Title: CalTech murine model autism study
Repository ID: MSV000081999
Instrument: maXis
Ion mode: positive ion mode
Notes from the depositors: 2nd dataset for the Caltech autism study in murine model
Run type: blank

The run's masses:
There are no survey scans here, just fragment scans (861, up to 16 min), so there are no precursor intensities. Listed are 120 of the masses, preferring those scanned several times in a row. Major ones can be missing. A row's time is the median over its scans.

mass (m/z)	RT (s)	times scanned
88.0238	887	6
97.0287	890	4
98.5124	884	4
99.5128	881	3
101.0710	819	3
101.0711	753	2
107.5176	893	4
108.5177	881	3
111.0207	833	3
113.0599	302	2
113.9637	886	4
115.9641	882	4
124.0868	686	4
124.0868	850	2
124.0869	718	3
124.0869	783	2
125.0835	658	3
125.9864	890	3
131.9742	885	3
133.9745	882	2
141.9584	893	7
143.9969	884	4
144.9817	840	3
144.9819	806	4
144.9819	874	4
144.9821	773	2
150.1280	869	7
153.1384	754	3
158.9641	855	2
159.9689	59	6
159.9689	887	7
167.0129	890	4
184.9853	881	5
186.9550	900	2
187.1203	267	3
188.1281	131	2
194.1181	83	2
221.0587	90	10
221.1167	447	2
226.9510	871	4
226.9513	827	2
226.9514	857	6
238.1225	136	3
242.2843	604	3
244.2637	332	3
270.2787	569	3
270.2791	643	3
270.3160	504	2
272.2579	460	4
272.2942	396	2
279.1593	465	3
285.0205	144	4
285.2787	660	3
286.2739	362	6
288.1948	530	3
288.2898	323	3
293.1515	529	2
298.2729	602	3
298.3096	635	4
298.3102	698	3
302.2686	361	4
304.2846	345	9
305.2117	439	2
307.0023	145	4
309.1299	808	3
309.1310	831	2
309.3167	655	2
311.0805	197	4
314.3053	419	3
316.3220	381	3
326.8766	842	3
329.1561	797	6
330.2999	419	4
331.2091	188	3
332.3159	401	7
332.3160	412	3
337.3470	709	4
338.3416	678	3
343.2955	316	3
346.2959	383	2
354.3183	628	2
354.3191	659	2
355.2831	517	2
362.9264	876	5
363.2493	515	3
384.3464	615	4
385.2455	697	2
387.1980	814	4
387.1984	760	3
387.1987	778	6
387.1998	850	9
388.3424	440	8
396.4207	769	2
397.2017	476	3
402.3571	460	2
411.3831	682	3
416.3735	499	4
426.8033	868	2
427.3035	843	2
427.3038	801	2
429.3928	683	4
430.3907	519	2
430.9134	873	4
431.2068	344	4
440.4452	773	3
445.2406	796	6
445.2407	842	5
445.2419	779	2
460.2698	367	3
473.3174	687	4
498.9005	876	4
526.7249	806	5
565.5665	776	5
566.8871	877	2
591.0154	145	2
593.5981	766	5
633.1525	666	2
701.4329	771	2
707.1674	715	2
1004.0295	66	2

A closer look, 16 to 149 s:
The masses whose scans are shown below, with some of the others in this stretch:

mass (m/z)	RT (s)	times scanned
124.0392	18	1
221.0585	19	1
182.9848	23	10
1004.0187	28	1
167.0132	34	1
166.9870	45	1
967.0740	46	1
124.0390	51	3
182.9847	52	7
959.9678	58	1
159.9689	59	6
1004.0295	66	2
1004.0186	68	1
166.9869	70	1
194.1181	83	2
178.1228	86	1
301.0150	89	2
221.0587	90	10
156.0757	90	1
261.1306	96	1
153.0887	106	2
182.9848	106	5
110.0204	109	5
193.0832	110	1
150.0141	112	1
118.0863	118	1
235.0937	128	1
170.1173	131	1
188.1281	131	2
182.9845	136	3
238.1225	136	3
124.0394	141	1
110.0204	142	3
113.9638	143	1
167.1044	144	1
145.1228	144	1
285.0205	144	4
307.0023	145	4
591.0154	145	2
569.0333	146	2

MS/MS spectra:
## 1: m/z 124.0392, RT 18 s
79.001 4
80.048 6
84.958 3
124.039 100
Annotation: Precursor loses CO2 to 80.048. Likely formula C6H5NO2 ([M+H]+, ion C6H6NO2+).

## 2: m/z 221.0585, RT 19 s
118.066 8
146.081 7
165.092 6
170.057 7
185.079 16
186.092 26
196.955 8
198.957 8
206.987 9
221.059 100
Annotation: Unassigned.

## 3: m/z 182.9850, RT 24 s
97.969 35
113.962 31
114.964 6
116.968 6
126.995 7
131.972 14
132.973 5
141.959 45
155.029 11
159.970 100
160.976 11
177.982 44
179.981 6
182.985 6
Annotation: Likely inorganic or metal-containing ion.

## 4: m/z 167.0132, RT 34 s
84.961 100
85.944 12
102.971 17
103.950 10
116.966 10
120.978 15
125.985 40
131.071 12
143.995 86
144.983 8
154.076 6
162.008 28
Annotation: Likely inorganic or metal-containing ion.

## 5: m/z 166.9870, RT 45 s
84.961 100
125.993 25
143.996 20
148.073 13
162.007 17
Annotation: Probably not a sample metabolite as such: iron adduct ion, FeC3H8N2ONa+.

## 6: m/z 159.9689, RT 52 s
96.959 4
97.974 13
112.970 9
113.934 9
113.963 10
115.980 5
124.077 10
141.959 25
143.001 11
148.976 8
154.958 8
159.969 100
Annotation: Precursor loses H2O to 141.959, CH2O2 to 113.963. Ion formula probably C4H2NO4S+. This scan alone may not settle the call.

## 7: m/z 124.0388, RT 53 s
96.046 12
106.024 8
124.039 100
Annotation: Ion formula probably C6H6NO2+. This scan alone may not settle the call.

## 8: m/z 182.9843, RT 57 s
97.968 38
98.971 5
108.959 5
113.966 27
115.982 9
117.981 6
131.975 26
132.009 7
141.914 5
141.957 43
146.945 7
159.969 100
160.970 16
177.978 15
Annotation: Likely inorganic or metal-containing ion.

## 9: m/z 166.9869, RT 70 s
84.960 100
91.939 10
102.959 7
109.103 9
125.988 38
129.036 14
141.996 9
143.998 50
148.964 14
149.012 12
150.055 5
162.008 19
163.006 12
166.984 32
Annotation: Probably not a sample metabolite as such: iron adduct ion, FeC3H8N2ONa+.

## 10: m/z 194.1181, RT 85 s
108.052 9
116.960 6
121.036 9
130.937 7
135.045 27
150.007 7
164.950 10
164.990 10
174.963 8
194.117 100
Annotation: Precursor loses C3H9N to 135.045. Composition C11H16NO2+; not identified further. This scan alone may not settle the call.

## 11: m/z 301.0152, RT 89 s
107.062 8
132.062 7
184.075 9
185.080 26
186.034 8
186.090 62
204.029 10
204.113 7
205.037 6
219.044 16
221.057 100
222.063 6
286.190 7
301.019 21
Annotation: Precursor loses SO3 to 221.057. Candidate ion formulas, none certain: C10H10ClN4O3S+ 0.15.

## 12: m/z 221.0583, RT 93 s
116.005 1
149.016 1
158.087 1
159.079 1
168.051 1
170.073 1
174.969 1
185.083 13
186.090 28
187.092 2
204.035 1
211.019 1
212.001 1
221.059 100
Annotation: Likely formula C10H9ClN4 ([M+H]+, ion C10H10ClN4+).
Candidates for C10H9ClN4 [M+H]+, with the chance of each:
  4-N-(6-chloropyridazin-3-yl)benzene-1,4-diamine, Nc1ccc(Nc2ccc(Cl)nn2)cc1 0.29
  4-N-(5-chloropyrimidin-2-yl)benzene-1,4-diamine, Nc1ccc(Nc2ncc(Cl)cn2)cc1 0.04
  Nc1ccc(Nc2nccc(Cl)n2)cc1 (in silico) 0.03
  none of these 0.64

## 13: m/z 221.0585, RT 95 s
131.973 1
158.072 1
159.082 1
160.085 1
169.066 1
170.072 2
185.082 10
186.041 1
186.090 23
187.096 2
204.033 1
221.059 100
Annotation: Precursor loses HCl to 185.082. Peaks explained: 185.082 C10H9N4+, 170.072 C10H8N3+. Likely formula C10H9ClN4 ([M+H]+, ion C10H10ClN4+).

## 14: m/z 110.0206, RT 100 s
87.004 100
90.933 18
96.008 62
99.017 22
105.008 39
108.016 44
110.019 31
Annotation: Likely inorganic or metal-containing ion. This scan alone may not settle the call.

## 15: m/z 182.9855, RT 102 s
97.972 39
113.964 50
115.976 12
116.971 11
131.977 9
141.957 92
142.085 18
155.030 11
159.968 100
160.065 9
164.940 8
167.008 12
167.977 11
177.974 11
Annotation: Likely inorganic or metal-containing ion.

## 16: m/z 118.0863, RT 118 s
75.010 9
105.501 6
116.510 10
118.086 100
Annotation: Ion formula probably C5H12NO2+. This scan alone may not settle the call.

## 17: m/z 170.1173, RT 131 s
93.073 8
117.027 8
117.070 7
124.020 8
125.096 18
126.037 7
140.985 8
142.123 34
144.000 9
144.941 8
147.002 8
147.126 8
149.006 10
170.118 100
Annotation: Precursor loses CO to 142.123, CH3NO to 125.096. Peaks explained: 142.123 C8H16NO+, 125.096 C8H13O+, 117.070 C9H9+. Likely formula C9H15NO2 ([M+H]+, ion C9H16NO2+).

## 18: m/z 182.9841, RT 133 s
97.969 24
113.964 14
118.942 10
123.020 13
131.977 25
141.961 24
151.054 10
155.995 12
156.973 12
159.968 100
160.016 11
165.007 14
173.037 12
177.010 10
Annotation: Likely inorganic or metal-containing ion. This scan alone may not settle the call.

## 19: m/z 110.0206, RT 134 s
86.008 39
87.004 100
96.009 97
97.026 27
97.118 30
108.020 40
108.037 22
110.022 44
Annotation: Likely inorganic or metal-containing ion. This scan alone may not settle the call.

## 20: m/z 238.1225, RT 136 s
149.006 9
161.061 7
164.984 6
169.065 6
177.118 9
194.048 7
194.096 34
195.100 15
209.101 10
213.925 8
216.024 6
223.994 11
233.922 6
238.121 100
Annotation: Ion formula probably C16H16NO+. This scan alone may not settle the call.

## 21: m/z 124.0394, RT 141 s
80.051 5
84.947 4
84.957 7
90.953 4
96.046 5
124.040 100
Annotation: Ion formula probably C6H6NO2+. The call may need more than this one scan.

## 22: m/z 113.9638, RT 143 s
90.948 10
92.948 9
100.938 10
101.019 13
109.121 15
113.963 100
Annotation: Probably not a sample metabolite as such: iron adduct ion, FeC2H4NO+. This scan alone may not settle the call.

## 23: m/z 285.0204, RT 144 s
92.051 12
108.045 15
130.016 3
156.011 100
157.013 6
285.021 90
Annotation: Assigned product ions: 156.011 C6H6NO2S+, 108.045 C6H6NO+, 92.051 C6H6N+. Sulfachloropyridazine, C10H9ClN4O2S, [M+H]+, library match (level 2). SMILES c1(S(=O)(=O)Nc2ccc(Cl)nn2)ccc(N)cc1 The isomer Sulfaclozine (Nc1ccc(S(=O)(=O)Nc2cncc(Cl)n2)cc1) fits about as well. Belongs to Benzenoids / Benzene and substituted derivatives.

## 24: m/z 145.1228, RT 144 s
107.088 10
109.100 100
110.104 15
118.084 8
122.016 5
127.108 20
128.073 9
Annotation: Ion formula probably C8H17O2+. Another ion of the same compound would help confirm this.

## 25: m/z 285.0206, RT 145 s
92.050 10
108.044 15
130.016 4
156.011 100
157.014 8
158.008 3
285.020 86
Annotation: Fragment formulas: 156.011 C6H6NO2S+, 130.016 C4H5ClN3+, 108.044 C6H6NO+, 92.050 C6H6N+. C10H9ClN4O2S, seen as [M+H]+; assigned to Sulfachloropyridazine, Nc1ccc(S(=O)(=O)Nc2ccc(Cl)nn2)cc1. Class: Benzene and substituted derivatives.
Candidates for C10H9ClN4O2S [M+H]+, with the chance of each:
  Sulfachloropyridazine, Nc1ccc(S(=O)(=O)Nc2ccc(Cl)nn2)cc1 0.91
  Sulfaclozine, Nc1ccc(S(=O)(=O)Nc2cncc(Cl)n2)cc1 0.04
  none of these 0.05

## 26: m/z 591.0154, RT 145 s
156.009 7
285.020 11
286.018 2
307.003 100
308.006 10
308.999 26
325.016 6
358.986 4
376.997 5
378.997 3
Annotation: Elutes with scan 23, and the two masses fit one molecule, C10H9ClN4O2S, as [M+H]+ there and [2M+Na]+ here. So this ion is probably C20H18Cl2N8NaO4S2+.

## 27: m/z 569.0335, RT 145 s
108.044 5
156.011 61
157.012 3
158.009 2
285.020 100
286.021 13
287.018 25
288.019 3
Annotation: Appears at about the same time as scan 23, and the two masses fit one molecule, C10H9ClN4O2S, as [M+H]+ there and [2M+H]+ here. That would make the ion C20H19Cl2N8O4S2+.

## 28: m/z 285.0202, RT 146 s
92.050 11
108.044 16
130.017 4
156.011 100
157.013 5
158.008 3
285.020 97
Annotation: Fragment formulas: 156.011 C6H6NO2S+, 130.017 C4H5ClN3+, 108.044 C6H6NO+, 92.050 C6H6N+. [M+H]+, C10H9ClN4O2S, Nc1ccc(S(=O)(=O)Nc2ccc(Cl)nn2)cc1, Sulfachloropyridazine [level 2] Ambiguous: Sulfaclozine (Nc1ccc(S(=O)(=O)Nc2cncc(Cl)n2)cc1) fits too. (Benzenoids / Benzene and substituted derivatives)

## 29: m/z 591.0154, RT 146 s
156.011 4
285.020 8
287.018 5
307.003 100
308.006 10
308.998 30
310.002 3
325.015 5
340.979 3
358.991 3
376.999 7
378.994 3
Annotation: Elutes with scan 23, and together they fit one molecule, C10H9ClN4O2S, as [M+H]+ there and [2M+Na]+ here. The ion is then C20H18Cl2N8NaO4S2+.

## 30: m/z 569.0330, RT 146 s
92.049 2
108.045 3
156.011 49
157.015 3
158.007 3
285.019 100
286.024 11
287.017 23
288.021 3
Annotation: Appears at about the same time as scan 23, and together they fit one molecule, C10H9ClN4O2S, as [M+H]+ there and [2M+H]+ here. So this ion is probably C20H19Cl2N8O4S2+.

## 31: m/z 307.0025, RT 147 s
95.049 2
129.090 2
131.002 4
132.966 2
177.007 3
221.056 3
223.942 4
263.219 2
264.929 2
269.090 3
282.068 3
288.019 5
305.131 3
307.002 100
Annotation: Appears at about the same time as scan 23, and together they fit one molecule, C10H9ClN4O2S, as [M+H]+ there and [M+Na]+ here. So this ion is probably C10H9ClN4NaO2S+.

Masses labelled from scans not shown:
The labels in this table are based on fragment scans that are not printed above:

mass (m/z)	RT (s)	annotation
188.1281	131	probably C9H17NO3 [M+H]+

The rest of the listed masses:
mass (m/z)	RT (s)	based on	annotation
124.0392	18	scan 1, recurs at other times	probably C6H5NO2 [M+H]+ (perhaps background, or a peak's tail)
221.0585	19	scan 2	no label
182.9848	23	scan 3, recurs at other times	probably an inorganic or metal-containing ion (perhaps background, or a peak's tail)
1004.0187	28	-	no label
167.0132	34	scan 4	probably an inorganic or metal-containing ion
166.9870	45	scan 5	probably an iron adduct ion
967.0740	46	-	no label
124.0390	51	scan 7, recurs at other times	tentatively C6H6NO2+ (perhaps background, or a peak's tail)
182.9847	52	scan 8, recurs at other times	probably an inorganic or metal-containing ion (perhaps background, or a peak's tail)
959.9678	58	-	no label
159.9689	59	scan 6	tentatively C4H2NO4S+
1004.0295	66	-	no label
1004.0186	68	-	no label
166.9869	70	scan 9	probably an iron adduct ion
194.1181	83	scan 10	probably C11H16NO2+
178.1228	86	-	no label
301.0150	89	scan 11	no label
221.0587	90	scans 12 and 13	probably C10H9ClN4 [M+H]+
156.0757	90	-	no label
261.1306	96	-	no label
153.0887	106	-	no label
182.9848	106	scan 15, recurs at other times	probably an inorganic or metal-containing ion (perhaps background, or a peak's tail)
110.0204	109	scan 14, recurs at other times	probably an inorganic or metal-containing ion (perhaps background, or a peak's tail)
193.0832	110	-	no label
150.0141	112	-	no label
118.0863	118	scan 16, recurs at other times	tentatively C5H12NO2+ (perhaps background, or a peak's tail)
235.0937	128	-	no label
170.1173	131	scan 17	probably C9H15NO2 [M+H]+
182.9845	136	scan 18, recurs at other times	probably an inorganic or metal-containing ion (perhaps background, or a peak's tail)
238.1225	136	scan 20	tentatively C16H16NO+
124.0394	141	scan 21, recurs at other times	tentatively C6H6NO2+ (perhaps background, or a peak's tail)
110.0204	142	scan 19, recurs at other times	probably an inorganic or metal-containing ion (perhaps background, or a peak's tail)
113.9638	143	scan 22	probably an iron adduct ion
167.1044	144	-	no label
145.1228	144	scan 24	tentatively C8H17O2+
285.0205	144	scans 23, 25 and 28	putatively Sulfachloropyridazine or an isomer, C10H9ClN4O2S [M+H]+, often an added standard
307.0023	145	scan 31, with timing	probably [M+Na]+ of the molecule that gives 285.0205 (putatively Sulfachloropyridazine or an isomer), often an added standard
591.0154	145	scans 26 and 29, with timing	probably [2M+Na]+ of the molecule that gives 285.0205 (putatively Sulfachloropyridazine or an isomer), often an added standard
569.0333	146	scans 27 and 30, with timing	probably [2M+H]+ of the molecule that gives 285.0205 (putatively Sulfachloropyridazine or an isomer), often an added standard

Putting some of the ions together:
- At 144 s, 4 masses probably come from one molecule, putatively Sulfachloropyridazine or an isomer (C10H9ClN4O2S), often an added standard: 285.0205 [M+H]+, 307.0023 [M+Na]+, 569.0333 [2M+H]+ and 591.0154 [2M+Na]+.